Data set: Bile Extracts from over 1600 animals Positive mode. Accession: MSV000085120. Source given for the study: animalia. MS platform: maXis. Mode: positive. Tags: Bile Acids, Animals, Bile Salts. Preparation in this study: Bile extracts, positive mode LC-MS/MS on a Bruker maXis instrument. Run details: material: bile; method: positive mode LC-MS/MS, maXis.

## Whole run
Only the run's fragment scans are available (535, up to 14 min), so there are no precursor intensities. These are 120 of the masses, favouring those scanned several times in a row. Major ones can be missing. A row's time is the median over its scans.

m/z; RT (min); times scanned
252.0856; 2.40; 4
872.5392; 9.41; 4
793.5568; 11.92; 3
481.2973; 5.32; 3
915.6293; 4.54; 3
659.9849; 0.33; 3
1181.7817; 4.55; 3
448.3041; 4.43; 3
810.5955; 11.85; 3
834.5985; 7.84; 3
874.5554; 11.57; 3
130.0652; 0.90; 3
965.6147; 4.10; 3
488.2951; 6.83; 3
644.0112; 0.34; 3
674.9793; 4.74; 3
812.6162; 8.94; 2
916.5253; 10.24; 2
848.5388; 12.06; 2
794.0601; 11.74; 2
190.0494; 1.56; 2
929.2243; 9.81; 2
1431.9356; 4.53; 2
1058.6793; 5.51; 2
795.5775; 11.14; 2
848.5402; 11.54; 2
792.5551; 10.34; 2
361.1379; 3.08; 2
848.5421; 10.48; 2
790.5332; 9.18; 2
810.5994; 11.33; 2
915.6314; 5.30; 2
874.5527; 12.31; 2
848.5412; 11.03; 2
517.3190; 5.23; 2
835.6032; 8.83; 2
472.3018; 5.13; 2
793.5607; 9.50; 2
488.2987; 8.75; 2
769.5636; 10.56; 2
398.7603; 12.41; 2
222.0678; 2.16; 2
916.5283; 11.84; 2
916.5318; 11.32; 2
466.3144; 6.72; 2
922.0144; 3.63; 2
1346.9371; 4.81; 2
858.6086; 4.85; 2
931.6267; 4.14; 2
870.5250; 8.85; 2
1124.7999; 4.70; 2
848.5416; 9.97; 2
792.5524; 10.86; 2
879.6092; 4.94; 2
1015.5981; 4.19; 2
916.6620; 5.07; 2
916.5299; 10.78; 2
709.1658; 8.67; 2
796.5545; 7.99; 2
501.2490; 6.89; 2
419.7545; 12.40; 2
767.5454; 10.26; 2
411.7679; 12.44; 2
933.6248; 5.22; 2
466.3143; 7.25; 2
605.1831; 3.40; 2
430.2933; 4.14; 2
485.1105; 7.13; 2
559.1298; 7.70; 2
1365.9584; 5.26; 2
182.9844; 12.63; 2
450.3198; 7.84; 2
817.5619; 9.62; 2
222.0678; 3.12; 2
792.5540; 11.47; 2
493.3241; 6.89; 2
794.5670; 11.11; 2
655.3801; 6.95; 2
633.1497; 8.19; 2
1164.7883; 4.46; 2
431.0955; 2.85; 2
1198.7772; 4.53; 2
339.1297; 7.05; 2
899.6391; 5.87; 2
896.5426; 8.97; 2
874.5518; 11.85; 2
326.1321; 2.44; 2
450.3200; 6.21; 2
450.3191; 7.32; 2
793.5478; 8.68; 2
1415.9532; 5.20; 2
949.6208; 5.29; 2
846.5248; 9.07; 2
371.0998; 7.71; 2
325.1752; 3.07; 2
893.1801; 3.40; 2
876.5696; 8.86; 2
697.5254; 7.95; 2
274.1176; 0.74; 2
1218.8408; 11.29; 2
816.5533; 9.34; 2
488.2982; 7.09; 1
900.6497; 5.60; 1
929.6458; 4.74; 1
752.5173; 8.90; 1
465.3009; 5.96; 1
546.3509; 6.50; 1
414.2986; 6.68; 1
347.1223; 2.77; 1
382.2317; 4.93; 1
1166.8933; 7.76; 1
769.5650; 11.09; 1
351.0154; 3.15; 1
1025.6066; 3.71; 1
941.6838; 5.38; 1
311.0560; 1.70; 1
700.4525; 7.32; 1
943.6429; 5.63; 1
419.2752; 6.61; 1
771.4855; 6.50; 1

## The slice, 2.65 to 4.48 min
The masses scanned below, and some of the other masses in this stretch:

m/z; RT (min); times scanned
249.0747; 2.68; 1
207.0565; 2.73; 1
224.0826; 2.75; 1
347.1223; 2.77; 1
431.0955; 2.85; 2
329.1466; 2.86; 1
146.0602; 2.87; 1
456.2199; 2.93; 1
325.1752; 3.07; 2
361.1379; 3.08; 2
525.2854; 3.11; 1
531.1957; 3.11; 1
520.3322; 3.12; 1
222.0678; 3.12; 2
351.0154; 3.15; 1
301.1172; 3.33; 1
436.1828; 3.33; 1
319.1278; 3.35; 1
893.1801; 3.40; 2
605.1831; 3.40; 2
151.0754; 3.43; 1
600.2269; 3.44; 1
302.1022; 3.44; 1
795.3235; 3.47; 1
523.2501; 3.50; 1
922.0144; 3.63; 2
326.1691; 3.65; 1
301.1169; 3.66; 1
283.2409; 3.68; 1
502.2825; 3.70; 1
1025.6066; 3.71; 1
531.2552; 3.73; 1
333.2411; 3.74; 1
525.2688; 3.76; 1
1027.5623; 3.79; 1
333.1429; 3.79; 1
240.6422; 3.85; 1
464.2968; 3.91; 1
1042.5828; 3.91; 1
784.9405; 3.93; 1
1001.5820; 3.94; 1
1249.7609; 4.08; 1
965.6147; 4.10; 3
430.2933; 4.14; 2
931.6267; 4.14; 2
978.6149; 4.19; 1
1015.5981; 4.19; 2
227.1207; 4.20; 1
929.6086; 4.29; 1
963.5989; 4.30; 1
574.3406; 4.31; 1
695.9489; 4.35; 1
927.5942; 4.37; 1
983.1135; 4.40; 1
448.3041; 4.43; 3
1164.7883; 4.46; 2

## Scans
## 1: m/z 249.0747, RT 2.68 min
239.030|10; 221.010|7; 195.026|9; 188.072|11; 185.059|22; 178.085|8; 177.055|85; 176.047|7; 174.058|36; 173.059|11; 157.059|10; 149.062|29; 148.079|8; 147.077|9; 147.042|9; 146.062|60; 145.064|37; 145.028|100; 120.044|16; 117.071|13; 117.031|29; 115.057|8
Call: Ion C13H13O5+, likely [M+H]+ of C13H12O5; structure open. Estimated probability 0.77.
Peaks: 145.028 C9H5O2+; 145.064 C10H9O+; 173.059 C11H9O2+ (C2H4O3 lost); 177.055 C10H9O3+ (C3H4O2 lost); 185.059 C12H9O2+ (CH2O2 + H2O lost)

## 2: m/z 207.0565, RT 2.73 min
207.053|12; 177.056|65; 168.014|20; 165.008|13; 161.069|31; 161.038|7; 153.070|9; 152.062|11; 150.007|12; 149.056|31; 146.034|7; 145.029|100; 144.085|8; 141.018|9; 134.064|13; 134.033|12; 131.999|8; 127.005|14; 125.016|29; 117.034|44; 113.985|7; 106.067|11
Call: Best ion formula, uncertain: C12H12ClO+. This ion alone may not settle the call. Some main peaks are unassigned, so the spectrum may be mixed.

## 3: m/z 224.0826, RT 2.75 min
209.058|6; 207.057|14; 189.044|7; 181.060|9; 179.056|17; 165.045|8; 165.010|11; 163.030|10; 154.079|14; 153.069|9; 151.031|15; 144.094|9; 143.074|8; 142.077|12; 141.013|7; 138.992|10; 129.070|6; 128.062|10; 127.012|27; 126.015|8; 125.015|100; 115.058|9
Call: Composition C12H15ClNO+; not identified further. Estimated probability 0.98. Likely class: Benzene and substituted derivatives. A better scan would help confirm this.
Peaks: 125.015 C7H6Cl+ (C5H9NO lost); 129.070 C10H9+ (C2H6ClNO lost); 142.077 C11H10+•; 151.031 C9H8Cl+ (C3H7NO lost); 163.030 C10H8Cl+ (C2H7NO lost); 165.010 C9H6ClO+ (C3H9N lost); 207.057 C12H12ClO+ (NH3 lost)

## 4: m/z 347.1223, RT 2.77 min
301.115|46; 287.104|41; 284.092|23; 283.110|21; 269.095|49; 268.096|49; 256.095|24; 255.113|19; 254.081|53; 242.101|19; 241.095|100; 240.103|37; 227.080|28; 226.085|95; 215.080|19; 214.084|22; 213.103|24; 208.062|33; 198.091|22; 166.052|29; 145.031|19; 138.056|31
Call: Ion C17H19N2O6+, likely [M+H]+ of C17H18N2O6; structure open. Estimated probability 0.77.
Peaks: 166.052 C11H6N2+•; 198.091 C13H12NO+; 208.062 C13H8N2O+•; 213.103 C13H13N2O+; 214.084 C13H12NO2+; 215.080 C12H11N2O2+; 226.085 C14H12NO2+; 227.080 C13H11N2O2+; 240.103 C15H14NO2+; 241.095 C14H13N2O2+; 254.081 C15H12NO3+ (C2H7NO3 lost); 255.113 C15H15N2O2+ (C2H4O4 lost); 256.095 C15H14NO3+ (C2H5NO3 lost); 268.096 C16H14NO3+ (CH5NO3 lost); 284.092 C16H14NO4+ (CH5NO2 lost)

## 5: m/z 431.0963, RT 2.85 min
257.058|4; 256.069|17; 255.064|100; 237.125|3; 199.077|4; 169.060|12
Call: Best ion formula, uncertain: C21H19O10+. A better scan would help confirm this. Estimated probability 0.71.
Peaks: 255.064 C15H11O4+

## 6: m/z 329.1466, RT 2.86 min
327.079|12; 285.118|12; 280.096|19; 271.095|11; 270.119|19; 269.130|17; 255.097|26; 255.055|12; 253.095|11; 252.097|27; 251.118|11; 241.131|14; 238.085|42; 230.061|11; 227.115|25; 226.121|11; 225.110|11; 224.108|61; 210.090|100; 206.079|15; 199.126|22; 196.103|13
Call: Best ion formula, uncertain: C18H21N2O4+. A better scan would help confirm this. Estimated probability 0.84.
Peaks: 210.090 C14H12NO+; 224.108 C15H14NO+; 226.121 C15H16NO+; 227.115 C11H17NO4+•; 238.085 C15H12NO2+ (C3H9NO2 lost); 241.131 C15H17N2O+ (C3H4O3 lost); 251.118 C16H15N2O+ (C2H6O3 lost); 253.095 C15H13N2O2+ (C3H8O2 lost); 269.130 C16H17N2O2+ (C2H4O2 lost); 271.095 C16H15O4+ (C2H6N2 lost); 280.096 C17H14NO3+

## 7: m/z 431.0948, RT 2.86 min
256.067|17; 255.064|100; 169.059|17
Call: Best ion formula, uncertain: C21H19O10+. A better scan would help confirm this. Estimated probability 0.73.
Peaks: 255.064 C15H11O4+

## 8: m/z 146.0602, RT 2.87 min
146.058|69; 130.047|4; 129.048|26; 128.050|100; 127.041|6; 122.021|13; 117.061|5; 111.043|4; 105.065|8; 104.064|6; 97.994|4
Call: Best ion formula, uncertain: C9H8NO+. A better scan would help confirm this. Estimated probability 0.90.
Peaks: 128.050 C9H6N+ (H2O lost); 146.058 C9H8NO+ (precursor)

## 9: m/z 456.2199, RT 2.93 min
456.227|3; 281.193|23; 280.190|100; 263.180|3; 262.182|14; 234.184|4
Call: Best ion formula, uncertain: C22H34NO9+. Estimated probability 0.83.
Peaks: 234.184 C15H24NO+; 280.190 C16H26NO3+; 456.227 C22H34NO9+ (precursor)

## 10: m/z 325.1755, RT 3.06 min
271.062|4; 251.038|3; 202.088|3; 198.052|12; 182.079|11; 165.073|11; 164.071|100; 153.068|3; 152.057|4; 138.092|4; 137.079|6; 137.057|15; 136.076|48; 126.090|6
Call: Best ion formula, uncertain: C16H25N2O5+. The call may need more than this one scan. Estimated probability 0.62.
Peaks: 126.090 C7H12NO+; 136.076 C8H10NO+; 164.071 C9H10NO2+; 198.052 C9H10O5+•

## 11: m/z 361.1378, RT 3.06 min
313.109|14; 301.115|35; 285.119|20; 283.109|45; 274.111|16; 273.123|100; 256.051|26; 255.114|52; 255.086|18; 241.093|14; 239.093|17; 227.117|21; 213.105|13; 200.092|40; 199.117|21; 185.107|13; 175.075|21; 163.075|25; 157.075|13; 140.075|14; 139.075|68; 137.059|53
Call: Best ion formula, uncertain: C18H21N2O6+. Estimated probability 0.54.
Peaks: 137.059 C8H9O2+; 139.075 C8H11O2+; 157.075 C10H9N2+; 163.075 C10H11O2+; 175.075 C11H11O2+; 185.107 C12H13N2+; 200.092 C9H14NO4+; 227.117 C14H15N2O+; 239.093 C15H13NO2+•; 241.093 C11H15NO5+•; 255.086 C12H15O6+; 255.114 C15H15N2O2+; 273.123 C15H17N2O3+ (C3H4O3 lost)

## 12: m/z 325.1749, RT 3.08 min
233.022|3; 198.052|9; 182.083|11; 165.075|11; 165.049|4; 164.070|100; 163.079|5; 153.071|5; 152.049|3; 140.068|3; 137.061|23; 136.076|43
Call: Best ion formula, uncertain: C16H25N2O5+. The call may need more than this one scan. Estimated probability 0.70.
Peaks: 136.076 C8H10NO+; 164.070 C9H10NO2+

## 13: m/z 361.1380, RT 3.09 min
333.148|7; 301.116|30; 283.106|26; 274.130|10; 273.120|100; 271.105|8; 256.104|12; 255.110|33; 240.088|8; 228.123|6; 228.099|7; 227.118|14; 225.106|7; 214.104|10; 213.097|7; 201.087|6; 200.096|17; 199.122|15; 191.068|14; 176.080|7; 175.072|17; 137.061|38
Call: Ion C18H21N2O6+, likely [M+H]+ of C18H20N2O6; structure open.

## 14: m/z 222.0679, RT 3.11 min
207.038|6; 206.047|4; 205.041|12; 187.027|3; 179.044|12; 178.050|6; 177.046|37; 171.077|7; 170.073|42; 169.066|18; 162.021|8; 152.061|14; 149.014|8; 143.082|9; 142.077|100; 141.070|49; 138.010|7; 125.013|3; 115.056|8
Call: Best ion formula, uncertain: C12H13ClNO+. The call may need more than this one scan. Estimated probability 0.71.
Peaks: 138.010 C7H5ClN+ (C5H8O lost); 141.070 C11H9+ (CH4ClNO lost); 142.077 C11H10+•; 177.046 C11H10Cl+ (CH3NO lost); 205.041 C12H10ClO+ (NH3 lost)

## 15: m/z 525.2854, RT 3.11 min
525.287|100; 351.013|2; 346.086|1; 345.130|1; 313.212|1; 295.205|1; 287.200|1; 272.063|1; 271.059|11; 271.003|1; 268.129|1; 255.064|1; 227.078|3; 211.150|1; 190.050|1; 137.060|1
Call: Best ion formula, uncertain: C22H46NaO12+. This ion alone may not settle the call.

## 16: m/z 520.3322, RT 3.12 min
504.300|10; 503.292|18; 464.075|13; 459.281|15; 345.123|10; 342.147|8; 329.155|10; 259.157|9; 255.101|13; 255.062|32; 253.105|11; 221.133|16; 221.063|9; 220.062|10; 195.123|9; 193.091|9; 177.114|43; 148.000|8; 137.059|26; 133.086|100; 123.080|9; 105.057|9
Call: Best ion formula, uncertain: C22H50NO12+. Estimated probability 0.73.
Peaks: 123.080 C8H11O+; 133.086 C6H13O3+; 137.059 C8H9O2+; 177.114 C11H15NO+•; 195.123 C8H19O5+; 221.133 C17H17+; 253.105 C13H17O5+; 255.101 C16H15O3+; 459.281 C20H43O11+ (C2H7NO lost); 504.300 C21H46NO12+ (CH4 lost)

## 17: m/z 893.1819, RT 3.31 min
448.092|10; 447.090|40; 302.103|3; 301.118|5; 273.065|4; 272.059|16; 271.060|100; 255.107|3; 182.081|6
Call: Composition C42H37O22+; not identified further. Estimated probability 0.99.
Peaks: 271.060 C15H11O5+; 447.090 C21H19O11+

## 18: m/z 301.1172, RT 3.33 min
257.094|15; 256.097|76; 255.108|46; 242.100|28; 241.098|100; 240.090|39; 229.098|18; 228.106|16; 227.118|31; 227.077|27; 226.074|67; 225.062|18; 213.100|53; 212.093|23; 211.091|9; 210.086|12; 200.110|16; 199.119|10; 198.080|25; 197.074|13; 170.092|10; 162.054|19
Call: Ion C16H17N2O4+, likely [M+H]+ of C16H16N2O4; structure open. Estimated probability 0.75.
Peaks: 162.054 C9H8NO2+; 198.080 C12H10N2O+•; 212.093 C13H12N2O+•; 226.074 C13H10N2O2+•; 227.118 C14H15N2O+ (C2H2O3 lost); 229.098 C13H13N2O2+ (C3H4O2 lost); 240.090 C14H12N2O2+•; 241.098 C14H13N2O2+ (C2H4O2 lost); 256.097 C15H14NO3+ (CH3NO lost)

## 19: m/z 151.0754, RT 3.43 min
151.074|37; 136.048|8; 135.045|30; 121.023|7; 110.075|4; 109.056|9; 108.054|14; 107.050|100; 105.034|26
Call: Best ion formula, uncertain: C9H11O2+. May be an in-source fragment.

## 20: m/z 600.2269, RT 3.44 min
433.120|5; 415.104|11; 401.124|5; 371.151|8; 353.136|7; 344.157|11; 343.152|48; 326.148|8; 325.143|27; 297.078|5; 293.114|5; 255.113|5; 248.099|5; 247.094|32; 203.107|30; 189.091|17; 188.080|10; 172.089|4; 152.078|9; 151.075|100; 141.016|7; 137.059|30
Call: Best ion formula, uncertain: C27H38NO14+. Estimated probability 0.63.
Peaks: 137.059 C8H9O2+; 151.075 C9H11O2+; 189.091 C12H13O2+; 203.107 C13H15O2+; 247.094 C14H15O4+; 325.143 C20H21O4+; 343.152 C20H23O5+

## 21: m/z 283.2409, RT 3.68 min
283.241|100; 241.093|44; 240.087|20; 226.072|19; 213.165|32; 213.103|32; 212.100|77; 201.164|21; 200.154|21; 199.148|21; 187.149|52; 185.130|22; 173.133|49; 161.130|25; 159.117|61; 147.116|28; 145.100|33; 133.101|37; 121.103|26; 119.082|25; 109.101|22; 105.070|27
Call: Best ion formula, uncertain: C21H31+. This ion alone may not settle the call. Some main peaks are unassigned, so the spectrum may be mixed.

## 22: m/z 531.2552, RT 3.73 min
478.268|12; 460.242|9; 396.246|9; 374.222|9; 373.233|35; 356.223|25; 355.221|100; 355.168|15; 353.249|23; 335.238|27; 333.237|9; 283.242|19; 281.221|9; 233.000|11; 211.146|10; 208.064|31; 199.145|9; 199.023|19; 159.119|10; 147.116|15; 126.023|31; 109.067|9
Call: Best ion formula, uncertain: C27H40NaO9+. Estimated probability 0.79.
Peaks: 147.116 C11H15+; 199.023 C8H7O6+; 283.242 C21H31+; 333.237 C19H34NaO3+; 335.238 C24H31O+; 355.221 C21H32NaO3+; 373.233 C21H34NaO4+

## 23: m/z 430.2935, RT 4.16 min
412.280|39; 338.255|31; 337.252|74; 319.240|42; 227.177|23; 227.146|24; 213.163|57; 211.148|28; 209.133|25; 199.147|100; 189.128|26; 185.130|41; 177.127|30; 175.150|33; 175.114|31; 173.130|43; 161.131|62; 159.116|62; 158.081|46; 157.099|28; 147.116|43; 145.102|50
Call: Composition C26H40NO4+; not identified further. Estimated probability 1.00. Likely class: Steroids and steroid derivatives.
Peaks: 147.116 C11H15+; 158.081 C7H12NO3+; 159.116 C12H15+; 161.131 C12H17+; 177.127 C12H17O+; 199.147 C15H19+; 209.133 C16H17+; 211.148 C16H19+; 213.163 C16H21+; 319.240 C24H31+; 337.252 C24H33O+ (C2H7NO3 lost)

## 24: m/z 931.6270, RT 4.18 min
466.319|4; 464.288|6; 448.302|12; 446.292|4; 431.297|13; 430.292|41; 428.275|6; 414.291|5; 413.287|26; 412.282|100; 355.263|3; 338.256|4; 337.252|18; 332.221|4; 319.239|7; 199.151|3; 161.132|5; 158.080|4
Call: Composition C52H87N2O12+; not identified further. Estimated probability 1.00. Likely class: Steroids and steroid derivatives.
Peaks: 161.132 C12H17+; 332.221 C20H30NO3+; 337.252 C24H33O+; 412.282 C26H38NO3+; 430.292 C26H40NO4+

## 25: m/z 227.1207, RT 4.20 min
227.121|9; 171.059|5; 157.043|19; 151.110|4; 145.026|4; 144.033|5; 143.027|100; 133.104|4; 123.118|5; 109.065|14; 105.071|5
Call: Formula candidates: C11H19N2OS+ 0.65. Top candidate: [M+H]+ of C11H18N2OS. Under C11H19N2OS+: assigned product ions: 171.059 C7H11N2OS+, 157.043 C6H9N2OS+, 143.027 C5H7N2OS+, 133.104 C7H17S+, 109.065 C7H9O+, 105.071 C8H9+. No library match.

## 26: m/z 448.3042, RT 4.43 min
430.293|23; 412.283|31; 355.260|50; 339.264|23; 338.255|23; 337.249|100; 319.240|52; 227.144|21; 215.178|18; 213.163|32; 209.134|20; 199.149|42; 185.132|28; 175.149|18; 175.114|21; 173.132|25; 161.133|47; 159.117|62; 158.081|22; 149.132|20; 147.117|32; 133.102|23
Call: Composition C26H42NO5+; not identified further. Estimated probability 1.00. Likely class: Steroids and steroid derivatives.
Peaks: 147.117 C11H15+; 149.132 C11H17+; 158.081 C7H12NO3+; 159.117 C12H15+; 161.133 C12H17+; 173.132 C13H17+; 175.149 C13H19+; 185.132 C14H17+; 199.149 C15H19+; 213.163 C16H21+; 215.178 C16H23+; 227.144 C16H19O+; 319.240 C24H31+; 355.260 C24H35O2+ (C2H7NO3 lost); 412.283 C26H38NO3+ (2 H2O lost); 430.293 C26H40NO4+ (H2O lost)

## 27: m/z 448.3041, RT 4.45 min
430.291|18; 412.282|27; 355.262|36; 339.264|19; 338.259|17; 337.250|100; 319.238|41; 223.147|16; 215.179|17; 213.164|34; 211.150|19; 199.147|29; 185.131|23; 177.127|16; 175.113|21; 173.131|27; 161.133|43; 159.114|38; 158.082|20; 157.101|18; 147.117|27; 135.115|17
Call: Composition C26H42NO5+; not identified further. Estimated probability 1.00. Likely class: Steroids and steroid derivatives.
Peaks: 147.117 C11H15+; 157.101 C12H13+; 161.133 C12H17+; 173.131 C13H17+; 177.127 C12H17O+; 185.131 C14H17+; 199.147 C15H19+; 213.164 C16H21+; 215.179 C16H23+; 223.147 C17H19+; 337.250 C24H33O+; 338.259 C24H34O+•; 355.262 C24H35O2+ (C2H7NO3 lost); 412.282 C26H38NO3+ (2 H2O lost)

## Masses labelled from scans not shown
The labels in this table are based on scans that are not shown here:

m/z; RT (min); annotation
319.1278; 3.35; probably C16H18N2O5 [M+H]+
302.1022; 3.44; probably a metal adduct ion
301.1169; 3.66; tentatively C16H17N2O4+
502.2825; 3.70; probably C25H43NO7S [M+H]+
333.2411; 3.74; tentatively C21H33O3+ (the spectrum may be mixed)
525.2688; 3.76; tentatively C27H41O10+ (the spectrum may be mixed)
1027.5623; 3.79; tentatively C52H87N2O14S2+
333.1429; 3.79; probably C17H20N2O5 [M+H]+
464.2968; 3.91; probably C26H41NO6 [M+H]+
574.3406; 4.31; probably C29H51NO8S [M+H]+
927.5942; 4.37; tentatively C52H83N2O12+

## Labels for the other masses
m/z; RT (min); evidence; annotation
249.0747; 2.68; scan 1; probably C13H12O5 [M+H]+
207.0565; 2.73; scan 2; tentatively C12H12ClO+ (the spectrum may be mixed)
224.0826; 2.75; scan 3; probably C12H15ClNO+
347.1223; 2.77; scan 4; probably C17H18N2O6 [M+H]+
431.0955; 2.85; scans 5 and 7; tentatively C21H19O10+
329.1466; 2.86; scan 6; tentatively C18H21N2O4+
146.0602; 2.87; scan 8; tentatively C9H8NO+
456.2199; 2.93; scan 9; tentatively C22H34NO9+
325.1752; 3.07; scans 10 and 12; tentatively C16H25N2O5+
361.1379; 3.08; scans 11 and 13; probably C18H20N2O6 [M+H]+
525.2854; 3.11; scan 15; tentatively C22H46NaO12+
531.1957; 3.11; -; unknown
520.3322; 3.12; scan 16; tentatively C22H50NO12+
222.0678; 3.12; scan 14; tentatively C12H13ClNO+
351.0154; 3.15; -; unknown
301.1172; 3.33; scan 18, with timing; probably [M+H-H2O]+ of the molecule that gives 319.1278 (C16H18N2O5)
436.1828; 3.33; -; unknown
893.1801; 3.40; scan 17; C42H37O22+
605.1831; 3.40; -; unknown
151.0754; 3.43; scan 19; tentatively C9H11O2+
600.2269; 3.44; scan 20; tentatively C27H38NO14+
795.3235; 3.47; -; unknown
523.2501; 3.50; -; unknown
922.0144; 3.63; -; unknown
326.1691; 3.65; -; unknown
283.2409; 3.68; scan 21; tentatively C21H31+ (the spectrum may be mixed)
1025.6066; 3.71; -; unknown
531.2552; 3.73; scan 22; tentatively C27H40NaO9+
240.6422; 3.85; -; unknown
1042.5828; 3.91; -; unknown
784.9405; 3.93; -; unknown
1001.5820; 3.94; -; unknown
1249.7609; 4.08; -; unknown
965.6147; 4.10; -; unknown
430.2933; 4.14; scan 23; C26H40NO4+
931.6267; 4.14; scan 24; C52H87N2O12+
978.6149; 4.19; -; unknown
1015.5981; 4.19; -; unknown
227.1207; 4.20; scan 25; unknown
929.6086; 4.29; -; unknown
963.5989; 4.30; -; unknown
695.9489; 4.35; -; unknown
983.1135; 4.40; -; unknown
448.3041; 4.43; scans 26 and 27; C26H42NO5+
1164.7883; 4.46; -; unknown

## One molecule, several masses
- At 3.35 min, 2 masses probably come from one molecule, C16H18N2O5: 319.1278 [M+H]+ and 301.1172 [M+H-H2O]+.